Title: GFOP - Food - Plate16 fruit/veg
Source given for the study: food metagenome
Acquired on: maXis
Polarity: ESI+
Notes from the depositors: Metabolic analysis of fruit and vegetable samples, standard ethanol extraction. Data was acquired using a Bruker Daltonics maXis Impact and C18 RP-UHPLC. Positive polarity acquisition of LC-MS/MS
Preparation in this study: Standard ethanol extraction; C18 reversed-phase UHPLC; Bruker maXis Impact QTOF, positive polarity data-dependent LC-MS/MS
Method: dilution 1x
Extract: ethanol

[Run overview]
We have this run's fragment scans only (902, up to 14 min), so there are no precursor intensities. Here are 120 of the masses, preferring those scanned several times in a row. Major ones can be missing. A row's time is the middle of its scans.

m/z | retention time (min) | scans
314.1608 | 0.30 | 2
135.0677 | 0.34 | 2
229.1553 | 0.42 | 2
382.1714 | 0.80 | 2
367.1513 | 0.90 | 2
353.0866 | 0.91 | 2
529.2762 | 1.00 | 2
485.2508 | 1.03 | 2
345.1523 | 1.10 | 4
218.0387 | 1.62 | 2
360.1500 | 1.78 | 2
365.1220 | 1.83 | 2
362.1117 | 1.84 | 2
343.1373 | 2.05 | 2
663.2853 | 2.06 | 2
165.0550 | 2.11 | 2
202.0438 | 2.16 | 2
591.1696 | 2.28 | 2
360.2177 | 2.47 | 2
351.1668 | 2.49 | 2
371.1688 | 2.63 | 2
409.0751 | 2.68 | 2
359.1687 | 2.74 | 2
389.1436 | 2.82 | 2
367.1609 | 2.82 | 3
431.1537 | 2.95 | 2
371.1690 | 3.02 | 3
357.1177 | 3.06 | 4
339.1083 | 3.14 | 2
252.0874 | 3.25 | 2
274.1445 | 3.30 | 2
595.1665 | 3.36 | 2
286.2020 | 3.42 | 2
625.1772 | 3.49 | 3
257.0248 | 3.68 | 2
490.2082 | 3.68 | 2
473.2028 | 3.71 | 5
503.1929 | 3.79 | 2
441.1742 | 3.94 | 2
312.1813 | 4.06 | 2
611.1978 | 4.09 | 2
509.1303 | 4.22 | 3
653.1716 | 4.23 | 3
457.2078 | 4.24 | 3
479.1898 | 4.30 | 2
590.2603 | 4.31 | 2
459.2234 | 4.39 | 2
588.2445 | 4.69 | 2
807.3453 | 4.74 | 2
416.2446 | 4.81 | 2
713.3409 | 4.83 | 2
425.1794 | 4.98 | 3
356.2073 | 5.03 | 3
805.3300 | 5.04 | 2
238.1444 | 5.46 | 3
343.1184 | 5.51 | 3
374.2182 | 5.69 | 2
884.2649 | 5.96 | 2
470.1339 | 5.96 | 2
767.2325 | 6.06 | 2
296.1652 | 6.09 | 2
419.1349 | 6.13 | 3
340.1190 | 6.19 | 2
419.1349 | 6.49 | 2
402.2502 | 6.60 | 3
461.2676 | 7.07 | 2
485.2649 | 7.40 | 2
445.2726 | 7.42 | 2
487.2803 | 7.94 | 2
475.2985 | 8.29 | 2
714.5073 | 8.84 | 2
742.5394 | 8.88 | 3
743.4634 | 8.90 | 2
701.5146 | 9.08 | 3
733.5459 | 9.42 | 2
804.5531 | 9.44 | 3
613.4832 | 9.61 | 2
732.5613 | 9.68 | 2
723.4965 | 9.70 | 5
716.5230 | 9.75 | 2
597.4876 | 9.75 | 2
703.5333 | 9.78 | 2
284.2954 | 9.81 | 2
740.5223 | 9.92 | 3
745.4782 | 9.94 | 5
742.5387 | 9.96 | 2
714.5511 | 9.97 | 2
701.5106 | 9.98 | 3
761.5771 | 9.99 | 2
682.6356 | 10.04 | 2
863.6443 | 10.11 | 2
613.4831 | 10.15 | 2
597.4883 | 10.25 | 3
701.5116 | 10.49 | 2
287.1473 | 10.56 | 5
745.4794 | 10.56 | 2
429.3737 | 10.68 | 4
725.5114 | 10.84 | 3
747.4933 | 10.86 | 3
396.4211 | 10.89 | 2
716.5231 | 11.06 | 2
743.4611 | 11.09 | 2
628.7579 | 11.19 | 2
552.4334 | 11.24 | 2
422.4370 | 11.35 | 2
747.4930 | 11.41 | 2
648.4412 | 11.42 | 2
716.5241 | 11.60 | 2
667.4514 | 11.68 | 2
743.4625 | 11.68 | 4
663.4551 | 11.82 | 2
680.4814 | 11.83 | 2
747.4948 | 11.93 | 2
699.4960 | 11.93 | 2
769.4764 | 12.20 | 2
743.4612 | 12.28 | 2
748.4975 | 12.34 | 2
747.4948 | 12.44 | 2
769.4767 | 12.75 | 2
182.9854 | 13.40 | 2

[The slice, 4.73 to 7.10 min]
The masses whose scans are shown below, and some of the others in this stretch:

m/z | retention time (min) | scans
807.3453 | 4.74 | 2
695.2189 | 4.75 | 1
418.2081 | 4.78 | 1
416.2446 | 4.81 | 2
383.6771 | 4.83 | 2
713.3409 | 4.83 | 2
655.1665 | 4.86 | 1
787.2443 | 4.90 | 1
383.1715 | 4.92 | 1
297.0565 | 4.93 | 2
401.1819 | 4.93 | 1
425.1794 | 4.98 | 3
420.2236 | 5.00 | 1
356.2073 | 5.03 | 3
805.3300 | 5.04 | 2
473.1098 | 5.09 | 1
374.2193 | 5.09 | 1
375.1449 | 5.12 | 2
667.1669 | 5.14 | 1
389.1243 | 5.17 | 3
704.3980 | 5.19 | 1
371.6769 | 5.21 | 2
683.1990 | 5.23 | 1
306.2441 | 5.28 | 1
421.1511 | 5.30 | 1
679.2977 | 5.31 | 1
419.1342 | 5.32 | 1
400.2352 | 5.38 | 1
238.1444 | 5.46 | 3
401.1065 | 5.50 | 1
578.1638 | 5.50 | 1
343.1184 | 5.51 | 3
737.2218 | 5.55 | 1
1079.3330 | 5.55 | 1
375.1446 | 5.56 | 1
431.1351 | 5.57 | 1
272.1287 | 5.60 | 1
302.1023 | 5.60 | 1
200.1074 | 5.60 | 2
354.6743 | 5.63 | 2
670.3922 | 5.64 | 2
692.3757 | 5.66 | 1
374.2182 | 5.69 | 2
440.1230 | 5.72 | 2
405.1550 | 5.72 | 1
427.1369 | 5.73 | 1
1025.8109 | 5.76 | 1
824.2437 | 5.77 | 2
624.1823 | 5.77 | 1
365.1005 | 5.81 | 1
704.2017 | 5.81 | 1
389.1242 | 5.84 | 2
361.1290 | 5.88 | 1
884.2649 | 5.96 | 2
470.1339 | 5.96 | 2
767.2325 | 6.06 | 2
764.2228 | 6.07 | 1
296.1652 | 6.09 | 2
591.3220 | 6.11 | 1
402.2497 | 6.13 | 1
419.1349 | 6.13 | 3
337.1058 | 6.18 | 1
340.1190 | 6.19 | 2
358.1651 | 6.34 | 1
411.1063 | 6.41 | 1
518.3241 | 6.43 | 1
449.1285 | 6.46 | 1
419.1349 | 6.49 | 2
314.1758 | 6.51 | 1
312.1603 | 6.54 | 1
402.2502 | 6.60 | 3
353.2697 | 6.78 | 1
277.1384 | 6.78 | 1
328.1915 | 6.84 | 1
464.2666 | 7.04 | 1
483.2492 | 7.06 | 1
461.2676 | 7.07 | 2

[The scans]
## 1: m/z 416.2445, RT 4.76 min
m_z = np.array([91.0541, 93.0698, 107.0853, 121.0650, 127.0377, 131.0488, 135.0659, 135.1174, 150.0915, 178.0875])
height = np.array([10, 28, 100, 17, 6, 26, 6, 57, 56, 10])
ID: Tentative composition C24H34NO5+. Estimated probability 0.57.
Assigned peaks: 150.0915 = C9H12NO+ | 135.1174 = C10H15+ | 135.0659 = C5H11O4+ | 131.0488 = C9H7O+ | 121.0650 = C8H9O+ | 107.0853 = C8H11+ | 93.0698 = C7H9+ | 91.0541 = C7H7+
Chance of each structure for C24H33NO5 [M+H]+: CC1CCCC2(C)CC3OC(=O)C(CN(C)CC(O)c4ccc(O)cc4)C3C3OC132 (0.14) | other (0.86)

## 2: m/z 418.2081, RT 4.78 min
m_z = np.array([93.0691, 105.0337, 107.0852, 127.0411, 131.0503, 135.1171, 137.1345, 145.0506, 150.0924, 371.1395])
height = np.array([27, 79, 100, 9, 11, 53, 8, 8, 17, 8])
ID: Likely formula C19H28O9 ([M+NH4]+, ion C19H32NO9+). Estimated probability 0.89.
Assigned peaks: 135.1171 = C10H15+ | 107.0852 = C8H11+ | 105.0337 = C7H5O+ | 93.0691 = C7H9+

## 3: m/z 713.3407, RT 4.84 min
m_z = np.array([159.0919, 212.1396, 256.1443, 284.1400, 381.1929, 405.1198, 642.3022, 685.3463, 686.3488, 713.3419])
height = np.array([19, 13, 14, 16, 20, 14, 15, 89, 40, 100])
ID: Likely formula C37H44N8O7 ([M+H]+, ion C37H45N8O7+). Estimated probability 0.99. Class: Carboxylic acids and derivatives.
Assigned peaks: 713.3419 = precursor | 685.3463 = C36H45N8O6+ loss of CO | 642.3022 = C34H40N7O6+ loss of C3H5NO | 381.1929 = C21H25N4O3+ | 284.1400 = C16H18N3O2+ | 256.1443 = C15H18N3O+ | 212.1396 = C10H18N3O2+ | 159.0919 = C10H11N2+
Chance of each structure for C37H44N8O7 [M+H]+: CC1NC(=O)CNC(=O)CNC(=O)C(Cc2ccccc2)NC(=O)C(Cc2c[nH]c3ccccc23)NC(=O)C2CCCN2C(=O)C2CCCN2C1=O (in silico) (0.21) | other (0.79)

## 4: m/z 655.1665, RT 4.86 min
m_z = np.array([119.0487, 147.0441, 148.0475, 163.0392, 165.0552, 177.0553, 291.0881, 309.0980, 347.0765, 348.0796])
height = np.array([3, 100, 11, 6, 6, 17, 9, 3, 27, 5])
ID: The ion is C32H31O15+. Estimated probability 0.99. Class: Flavonoids.
Assigned peaks: 347.0765 = C17H15O8+ | 177.0553 = C10H9O3+ | 165.0552 = C9H9O3+ | 163.0392 = C9H7O3+ | 147.0441 = C9H7O2+

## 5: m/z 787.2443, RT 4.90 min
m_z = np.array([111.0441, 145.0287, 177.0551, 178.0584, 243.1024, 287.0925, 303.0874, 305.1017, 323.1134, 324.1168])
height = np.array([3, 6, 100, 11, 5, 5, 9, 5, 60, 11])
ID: The ion is C38H43O18+. Estimated probability 0.98. Class: Flavonoids.
Assigned peaks: 323.1134 = C16H19O7+ | 305.1017 = C16H17O6+ | 303.0874 = C16H15O6+ | 243.1024 = C15H15O3+ | 177.0551 = C10H9O3+ | 145.0287 = C9H5O2+

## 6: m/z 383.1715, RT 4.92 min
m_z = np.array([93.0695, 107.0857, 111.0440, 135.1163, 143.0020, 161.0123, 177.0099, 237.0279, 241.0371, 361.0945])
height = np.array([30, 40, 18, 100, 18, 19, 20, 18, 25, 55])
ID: Tentative composition C19H27O8+. Much of the strong signal is not assigned to this ion.

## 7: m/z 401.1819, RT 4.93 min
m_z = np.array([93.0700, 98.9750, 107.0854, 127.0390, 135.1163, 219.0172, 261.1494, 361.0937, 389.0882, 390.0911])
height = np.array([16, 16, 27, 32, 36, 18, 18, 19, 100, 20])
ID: Tentative composition C19H29O9+. Much of the strong signal is not assigned to this ion.

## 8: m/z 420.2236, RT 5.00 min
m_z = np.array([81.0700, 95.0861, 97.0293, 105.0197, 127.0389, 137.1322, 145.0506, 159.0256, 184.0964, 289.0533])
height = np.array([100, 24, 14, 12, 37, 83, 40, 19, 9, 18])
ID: Likely formula C19H30O9 ([M+NH4]+, ion C19H34NO9+). Another ion of the same compound would help confirm this. Estimated probability 0.90.
Assigned peaks: 184.0964 = C9H14NO3+ | 137.1322 = C10H17+ | 127.0389 = C6H7O3+ | 97.0293 = C5H5O2+ | 95.0861 = C7H11+ | 81.0700 = C6H9+

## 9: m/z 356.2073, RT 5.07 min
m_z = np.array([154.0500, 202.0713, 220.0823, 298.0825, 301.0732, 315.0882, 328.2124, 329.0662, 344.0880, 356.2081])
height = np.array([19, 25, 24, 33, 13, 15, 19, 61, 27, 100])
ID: Tentative composition C18H30NO6+. A better scan would help confirm this.

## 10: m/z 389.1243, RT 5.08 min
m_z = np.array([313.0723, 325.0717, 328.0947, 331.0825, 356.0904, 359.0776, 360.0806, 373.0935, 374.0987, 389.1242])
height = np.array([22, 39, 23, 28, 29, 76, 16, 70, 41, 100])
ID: The ion is C20H21O8+.

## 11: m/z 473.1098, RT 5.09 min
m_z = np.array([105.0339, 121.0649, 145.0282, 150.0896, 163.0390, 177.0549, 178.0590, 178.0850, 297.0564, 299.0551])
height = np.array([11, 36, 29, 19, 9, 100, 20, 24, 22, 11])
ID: Small ions: 121.0649 C8H9O+.

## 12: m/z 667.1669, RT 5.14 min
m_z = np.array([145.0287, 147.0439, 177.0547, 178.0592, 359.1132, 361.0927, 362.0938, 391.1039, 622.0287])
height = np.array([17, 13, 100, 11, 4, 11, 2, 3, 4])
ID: Tentative composition C33H31O15+. Estimated probability 0.60.
Assigned peaks: 361.0927 = C18H17O8+ | 359.1132 = C19H19O7+ | 177.0547 = C10H9O3+ | 147.0439 = C9H7O2+ | 145.0287 = C9H5O2+

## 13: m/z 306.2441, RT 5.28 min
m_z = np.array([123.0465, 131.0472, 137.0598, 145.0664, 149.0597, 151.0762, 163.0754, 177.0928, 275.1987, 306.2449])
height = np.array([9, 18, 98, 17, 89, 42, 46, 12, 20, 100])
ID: Formula candidates: C19H32NO2+, score 0.56. Under C19H32NO2+: fragments: 163.0754 C10H11O2+, 151.0762 C9H11O2+, 149.0597 C9H9O2+, 137.0598 C8H9O2+.

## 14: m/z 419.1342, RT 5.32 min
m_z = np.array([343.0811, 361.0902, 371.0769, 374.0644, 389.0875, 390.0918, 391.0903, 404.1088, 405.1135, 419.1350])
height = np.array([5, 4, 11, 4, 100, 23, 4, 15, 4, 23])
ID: Tentatively 7-Hydroxy-3,3',4',5,6,8-hexamethoxyflavone, COc1ccc(-c2oc3c(OC)c(O)c(OC)c(OC)c3c(=O)c2OC)cc1OC or a related isomer (C21H22O9, [M+H]+). Estimated probability 0.53. Class: Flavonoids.
Assigned peaks: 419.1350 = precursor | 404.1088 = C20H20O9+• | 389.0875 = C19H17O9+ loss of C2H6 | 371.0769 = C19H15O8+ | 361.0902 = C18H17O8+ loss of C3H6O | 343.0811 = C18H15O7+ loss of C3H8O2

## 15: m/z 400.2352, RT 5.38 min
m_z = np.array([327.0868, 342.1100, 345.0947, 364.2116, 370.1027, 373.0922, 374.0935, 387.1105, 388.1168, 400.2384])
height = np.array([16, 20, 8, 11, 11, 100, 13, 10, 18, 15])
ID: Tentative composition C20H34NO7+. A better scan would help confirm this. Much of the strong signal is not assigned to this ion.

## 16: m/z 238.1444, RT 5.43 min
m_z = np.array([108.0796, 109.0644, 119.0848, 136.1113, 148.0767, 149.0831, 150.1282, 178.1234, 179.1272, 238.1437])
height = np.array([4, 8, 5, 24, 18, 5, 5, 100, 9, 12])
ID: Likely formula C13H19NO3 ([M+H]+, ion C13H20NO3+). Estimated probability 0.85.
Assigned peaks: 238.1437 = precursor | 178.1234 = C11H16NO+ loss of C2H4O2 | 150.1282 = C10H16N+ loss of C3H4O3 | 136.1113 = C9H14N+ loss of C4H6O3 | 119.0848 = C9H11+ loss of C4H9NO3 | 109.0644 = C7H9O+ loss of C6H11NO2

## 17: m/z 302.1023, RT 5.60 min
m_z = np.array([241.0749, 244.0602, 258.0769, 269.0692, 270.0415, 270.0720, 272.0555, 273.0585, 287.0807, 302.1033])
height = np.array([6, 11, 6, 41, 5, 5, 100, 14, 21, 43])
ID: Likely formula C16H15NO5 ([M+H]+, ion C16H16NO5+). A better scan would help confirm this. Estimated probability 0.78.
Assigned peaks: 302.1033 = precursor | 272.0555 = C14H10NO5+ loss of C2H6 | 269.0692 = C15H11NO4+• | 258.0769 = C14H12NO4+ loss of C2H4O | 244.0602 = C13H10NO4+ loss of C3H6O
Chance of each structure for C16H15NO5 [M+H]+: Citpressine I, COc1cc(O)c2c(=O)c3ccc(O)c(OC)c3n(C)c2c1 (0.16) | 1-hydroxy-3,5,6-trimethoxy-10H-acridin-9-one, COc1cc(O)c2c(=O)c3ccc(OC)c(OC)c3[nH]c2c1 (0.03) | grandisine I, COc1cc(O)c2c(=O)c3ccc(OC)c(O)c3n(C)c2c1 (0.03) | other (0.78)

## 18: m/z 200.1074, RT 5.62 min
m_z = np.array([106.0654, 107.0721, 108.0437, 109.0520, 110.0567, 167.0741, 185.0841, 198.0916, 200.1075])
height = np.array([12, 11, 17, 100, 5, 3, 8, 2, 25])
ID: Tentatively 3-(4-methylanilino)phenol, Cc1ccc(Nc2cccc(O)c2)cc1 or a related isomer (C13H13NO, [M+H]+). Estimated probability 0.51. Class: Benzene and substituted derivatives.
Assigned peaks: 200.1075 = precursor | 109.0520 = C6H7NO+• | 108.0437 = C6H6NO+ loss of C7H8 | 107.0721 = C7H9N+• | 106.0654 = C7H8N+ loss of C6H6O

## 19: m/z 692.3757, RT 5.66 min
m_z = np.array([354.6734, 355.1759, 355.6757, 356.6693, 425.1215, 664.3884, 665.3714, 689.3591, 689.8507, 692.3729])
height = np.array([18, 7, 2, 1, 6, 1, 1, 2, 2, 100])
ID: The ion is C34H51N7NaO7+. Another ion of the same compound would help confirm this.

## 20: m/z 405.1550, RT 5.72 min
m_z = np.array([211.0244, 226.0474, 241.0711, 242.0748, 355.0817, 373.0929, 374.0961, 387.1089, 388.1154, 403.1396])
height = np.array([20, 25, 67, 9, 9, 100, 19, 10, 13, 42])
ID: Likely formula C21H24O8 ([M+H]+, ion C21H25O8+).

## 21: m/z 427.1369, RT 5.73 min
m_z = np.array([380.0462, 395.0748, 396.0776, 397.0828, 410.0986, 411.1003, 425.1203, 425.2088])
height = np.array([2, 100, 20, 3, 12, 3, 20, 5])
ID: Elutes with scan 20, and together they fit one molecule, C21H24O8, as [M+H]+ there and [M+Na]+ here. The ion is then C21H24NaO8+.

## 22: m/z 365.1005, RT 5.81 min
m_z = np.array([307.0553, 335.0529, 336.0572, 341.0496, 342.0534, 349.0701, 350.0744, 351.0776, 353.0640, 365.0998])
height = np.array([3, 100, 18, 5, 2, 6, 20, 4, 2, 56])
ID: Tentatively Tetramethylkaempferol, COc1ccc(-c2oc3cc(OC)cc(OC)c3c(=O)c2OC)cc1 or a related isomer (C19H18O6, [M+Na]+). Estimated probability 0.63. Class: Flavonoids. Another ion of the same compound would help confirm this.
Assigned peaks: 365.0998 = precursor | 350.0744 = C18H15NaO6+• | 335.0529 = C17H12NaO6+ loss of C2H6

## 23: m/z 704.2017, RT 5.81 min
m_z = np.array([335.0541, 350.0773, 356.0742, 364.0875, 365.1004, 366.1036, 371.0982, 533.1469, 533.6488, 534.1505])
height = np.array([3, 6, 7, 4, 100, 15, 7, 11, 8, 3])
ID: Formula candidates: C22H43NO22P+, score 0.10.

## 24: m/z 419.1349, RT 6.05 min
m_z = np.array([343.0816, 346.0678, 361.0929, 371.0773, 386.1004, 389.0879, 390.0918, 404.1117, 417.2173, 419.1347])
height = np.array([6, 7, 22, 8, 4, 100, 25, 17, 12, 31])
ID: Tentatively 7-Hydroxy-3,3',4',5,6,8-hexamethoxyflavone, COc1ccc(-c2oc3c(OC)c(O)c(OC)c(OC)c3c(=O)c2OC)cc1OC or a related isomer (C21H22O9, [M+H]+). Estimated probability 0.53. Class: Flavonoids.
Assigned peaks: 419.1347 = precursor | 389.0879 = C19H17O9+ loss of C2H6 | 371.0773 = C19H15O8+ | 361.0929 = C18H17O8+ loss of C3H6O | 343.0816 = C18H15O7+ loss of C3H8O2

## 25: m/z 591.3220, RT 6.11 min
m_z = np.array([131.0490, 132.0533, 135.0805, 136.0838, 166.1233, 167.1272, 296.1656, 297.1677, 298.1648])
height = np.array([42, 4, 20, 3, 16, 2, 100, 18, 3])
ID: [2M+H]+ of C19H21NO2; best candidate, uncertain: Herclavine, COc1ccc(CCN(C)C(=O)C=Cc2ccccc2)cc1. Another ion of the same compound would help confirm this. Estimated probability 0.57.
Assigned peaks: 296.1656 = C19H22NO2+ | 166.1233 = C10H16NO+ | 135.0805 = C9H11O+ | 131.0490 = C9H7O+

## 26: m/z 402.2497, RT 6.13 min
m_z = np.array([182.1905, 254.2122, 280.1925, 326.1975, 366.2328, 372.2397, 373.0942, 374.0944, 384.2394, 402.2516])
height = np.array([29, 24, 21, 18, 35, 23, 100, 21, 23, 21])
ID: Not annotated.

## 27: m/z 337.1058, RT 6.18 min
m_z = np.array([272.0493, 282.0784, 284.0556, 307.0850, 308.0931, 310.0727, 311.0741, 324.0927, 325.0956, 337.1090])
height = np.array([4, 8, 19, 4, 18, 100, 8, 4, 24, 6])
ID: Tentative composition C18H18NaO5+. Another ion of the same compound would help confirm this. Much of the strong signal is not assigned to this ion.

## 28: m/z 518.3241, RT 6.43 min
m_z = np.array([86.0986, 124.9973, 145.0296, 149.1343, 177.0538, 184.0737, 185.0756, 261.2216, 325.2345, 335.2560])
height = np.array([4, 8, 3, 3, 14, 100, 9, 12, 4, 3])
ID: Likely the lipid LPC 18:3 (C26H48NO7P, [M+H]+). Estimated probability 0.81.
Assigned peaks: 261.2216 = C18H29O+ | 184.0737 = C5H15NO4P+ | 177.0538 = C10H9O3+

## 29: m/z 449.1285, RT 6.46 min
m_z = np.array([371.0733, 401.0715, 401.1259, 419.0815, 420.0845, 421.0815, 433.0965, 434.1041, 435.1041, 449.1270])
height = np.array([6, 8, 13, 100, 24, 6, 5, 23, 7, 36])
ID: Formula candidates: C23H21N4O4S+, score 0.14.

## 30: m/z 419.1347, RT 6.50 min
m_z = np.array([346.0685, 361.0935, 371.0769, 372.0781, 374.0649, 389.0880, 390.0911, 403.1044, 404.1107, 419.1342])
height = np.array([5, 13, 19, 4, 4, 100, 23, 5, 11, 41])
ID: Tentatively 7-Hydroxy-3,3',4',5,6,8-hexamethoxyflavone, COc1ccc(-c2oc3c(OC)c(O)c(OC)c(OC)c3c(=O)c2OC)cc1OC or a related isomer (C21H22O9, [M+H]+). Estimated probability 0.53. Class: Flavonoids.
Assigned peaks: 419.1342 = precursor | 404.1107 = C20H20O9+• | 389.0880 = C19H17O9+ loss of C2H6 | 371.0769 = C19H15O8+

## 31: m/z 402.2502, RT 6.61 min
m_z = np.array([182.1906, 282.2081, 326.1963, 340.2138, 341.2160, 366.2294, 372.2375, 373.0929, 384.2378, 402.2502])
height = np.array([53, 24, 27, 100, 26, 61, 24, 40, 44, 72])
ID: Neutral losses: H2O to 384.2378, CH2O to 372.2375.

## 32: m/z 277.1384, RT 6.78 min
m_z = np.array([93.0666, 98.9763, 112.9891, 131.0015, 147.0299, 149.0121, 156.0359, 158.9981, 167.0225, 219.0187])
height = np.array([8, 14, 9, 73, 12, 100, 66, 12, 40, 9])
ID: Likely calcium adduct ion: CaC11H27NO2S+. Estimated probability 0.58.

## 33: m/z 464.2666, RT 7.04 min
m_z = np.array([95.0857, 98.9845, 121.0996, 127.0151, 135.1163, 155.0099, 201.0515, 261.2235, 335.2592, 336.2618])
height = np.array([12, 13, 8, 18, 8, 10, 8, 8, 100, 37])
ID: Small ions: 135.1163 C10H15+, 95.0857 C7H11+.

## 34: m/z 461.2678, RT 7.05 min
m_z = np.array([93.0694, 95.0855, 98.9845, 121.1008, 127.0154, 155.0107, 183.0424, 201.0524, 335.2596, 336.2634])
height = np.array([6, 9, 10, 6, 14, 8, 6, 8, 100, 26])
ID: Likely formula C23H41O7P ([M+H]+, ion C23H42O7P+).

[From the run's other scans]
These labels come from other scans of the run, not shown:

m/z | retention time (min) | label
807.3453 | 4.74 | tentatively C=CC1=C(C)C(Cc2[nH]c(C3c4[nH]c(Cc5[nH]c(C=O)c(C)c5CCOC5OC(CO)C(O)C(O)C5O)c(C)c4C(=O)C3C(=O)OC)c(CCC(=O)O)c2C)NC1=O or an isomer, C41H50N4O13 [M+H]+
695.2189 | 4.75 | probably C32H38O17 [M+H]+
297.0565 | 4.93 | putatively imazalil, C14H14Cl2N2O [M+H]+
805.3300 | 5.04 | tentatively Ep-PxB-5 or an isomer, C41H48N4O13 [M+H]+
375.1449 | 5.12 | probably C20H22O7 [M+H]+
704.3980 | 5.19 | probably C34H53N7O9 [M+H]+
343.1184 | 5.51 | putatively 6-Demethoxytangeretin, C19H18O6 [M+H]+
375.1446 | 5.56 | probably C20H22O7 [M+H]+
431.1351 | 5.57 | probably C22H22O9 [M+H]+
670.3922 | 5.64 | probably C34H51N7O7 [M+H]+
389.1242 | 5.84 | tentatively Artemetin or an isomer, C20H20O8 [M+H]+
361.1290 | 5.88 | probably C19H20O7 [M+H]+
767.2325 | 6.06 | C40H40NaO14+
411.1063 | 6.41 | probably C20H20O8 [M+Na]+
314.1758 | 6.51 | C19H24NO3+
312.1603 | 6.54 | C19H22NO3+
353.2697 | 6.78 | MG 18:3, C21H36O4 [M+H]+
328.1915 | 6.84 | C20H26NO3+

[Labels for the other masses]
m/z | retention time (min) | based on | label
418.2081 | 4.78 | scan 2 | probably C19H28O9 [M+NH4]+
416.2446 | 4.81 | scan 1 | tentatively C24H34NO5+
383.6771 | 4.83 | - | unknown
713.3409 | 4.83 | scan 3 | probably C37H44N8O7 [M+H]+
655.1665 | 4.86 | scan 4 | C32H31O15+
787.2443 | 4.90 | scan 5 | C38H43O18+
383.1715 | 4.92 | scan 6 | tentatively C19H27O8+ (the spectrum may be mixed)
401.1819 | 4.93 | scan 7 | tentatively C19H29O9+ (the spectrum may be mixed)
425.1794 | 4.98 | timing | probably [M+Na]+ of the molecule that gives 420.2236 (C19H30O9)
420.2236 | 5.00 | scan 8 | probably C19H30O9 [M+NH4]+
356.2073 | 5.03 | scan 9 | tentatively C18H30NO6+
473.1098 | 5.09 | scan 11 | unknown
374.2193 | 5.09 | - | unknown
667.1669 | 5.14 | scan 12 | tentatively C33H31O15+
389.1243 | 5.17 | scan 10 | probably C20H21O8+
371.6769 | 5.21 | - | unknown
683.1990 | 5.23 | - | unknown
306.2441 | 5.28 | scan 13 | unknown
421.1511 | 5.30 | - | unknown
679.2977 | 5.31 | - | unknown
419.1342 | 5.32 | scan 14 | tentatively 7-Hydroxy-3,3',4',5,6,8-hexamethoxyflavone or an isomer, C21H22O9 [M+H]+
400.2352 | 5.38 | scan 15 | tentatively C20H34NO7+ (the spectrum may be mixed)
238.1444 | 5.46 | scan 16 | probably C13H19NO3 [M+H]+
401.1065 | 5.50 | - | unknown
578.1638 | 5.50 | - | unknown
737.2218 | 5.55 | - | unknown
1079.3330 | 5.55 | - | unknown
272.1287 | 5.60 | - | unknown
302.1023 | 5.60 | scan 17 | probably C16H15NO5 [M+H]+
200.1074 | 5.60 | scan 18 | tentatively 3-(4-methylanilino)phenol or an isomer, C13H13NO [M+H]+
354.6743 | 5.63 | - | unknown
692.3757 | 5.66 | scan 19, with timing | probably [M+Na]+ of the molecule that gives 670.3922 (C34H51N7O7)
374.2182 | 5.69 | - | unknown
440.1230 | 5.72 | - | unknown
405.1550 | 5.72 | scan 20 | probably C21H24O8 [M+H]+
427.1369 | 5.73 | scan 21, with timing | probably [M+Na]+ of the molecule that gives 405.1550 (C21H24O8)
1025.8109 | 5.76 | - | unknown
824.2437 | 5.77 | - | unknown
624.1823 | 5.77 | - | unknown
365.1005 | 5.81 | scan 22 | tentatively Tetramethylkaempferol or an isomer, C19H18O6 [M+Na]+
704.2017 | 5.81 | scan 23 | unknown
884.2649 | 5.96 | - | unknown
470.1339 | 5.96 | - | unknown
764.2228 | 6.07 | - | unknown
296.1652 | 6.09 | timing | probably [M+H]+ of the molecule that gives 591.3220 (tentatively Herclavine)
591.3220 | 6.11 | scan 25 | tentatively Herclavine, C19H21NO2 [2M+H]+
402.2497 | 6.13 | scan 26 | unknown
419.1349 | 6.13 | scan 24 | tentatively 7-Hydroxy-3,3',4',5,6,8-hexamethoxyflavone or an isomer, C21H22O9 [M+H]+
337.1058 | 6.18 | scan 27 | tentatively C18H18NaO5+ (the spectrum may be mixed)
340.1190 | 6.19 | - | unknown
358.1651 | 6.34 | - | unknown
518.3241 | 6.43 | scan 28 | likely LPC 18:3, C26H48NO7P [M+H]+
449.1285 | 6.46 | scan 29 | unknown
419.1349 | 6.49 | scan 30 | tentatively 7-Hydroxy-3,3',4',5,6,8-hexamethoxyflavone or an isomer, C21H22O9 [M+H]+
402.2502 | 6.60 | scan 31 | unknown
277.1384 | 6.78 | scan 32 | probably a calcium adduct ion
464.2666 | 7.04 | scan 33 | unknown
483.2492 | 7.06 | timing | probably [M+Na]+ of the molecule that gives 461.2676 (C23H41O7P)
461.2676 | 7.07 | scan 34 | probably C23H41O7P [M+H]+

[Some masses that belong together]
- At 5.00 min, 2 masses probably come from one molecule, C19H30O9: 420.2236 [M+NH4]+ and 425.1794 [M+Na]+.
- At 5.64 min, 2 masses probably come from one molecule, C34H51N7O7: 670.3922 [M+H]+ and 692.3757 [M+Na]+.
- At 5.72 min, 2 masses probably come from one molecule, C21H24O8: 405.1550 [M+H]+ and 427.1369 [M+Na]+.
- At 6.11 min, 2 masses probably come from one molecule, tentatively Herclavine (C19H21NO2): 591.3220 [2M+H]+ and 296.1652 [M+H]+.
- At 7.07 min, 2 masses probably come from one molecule, C23H41O7P: 461.2676 [M+H]+ and 483.2492 [M+Na]+.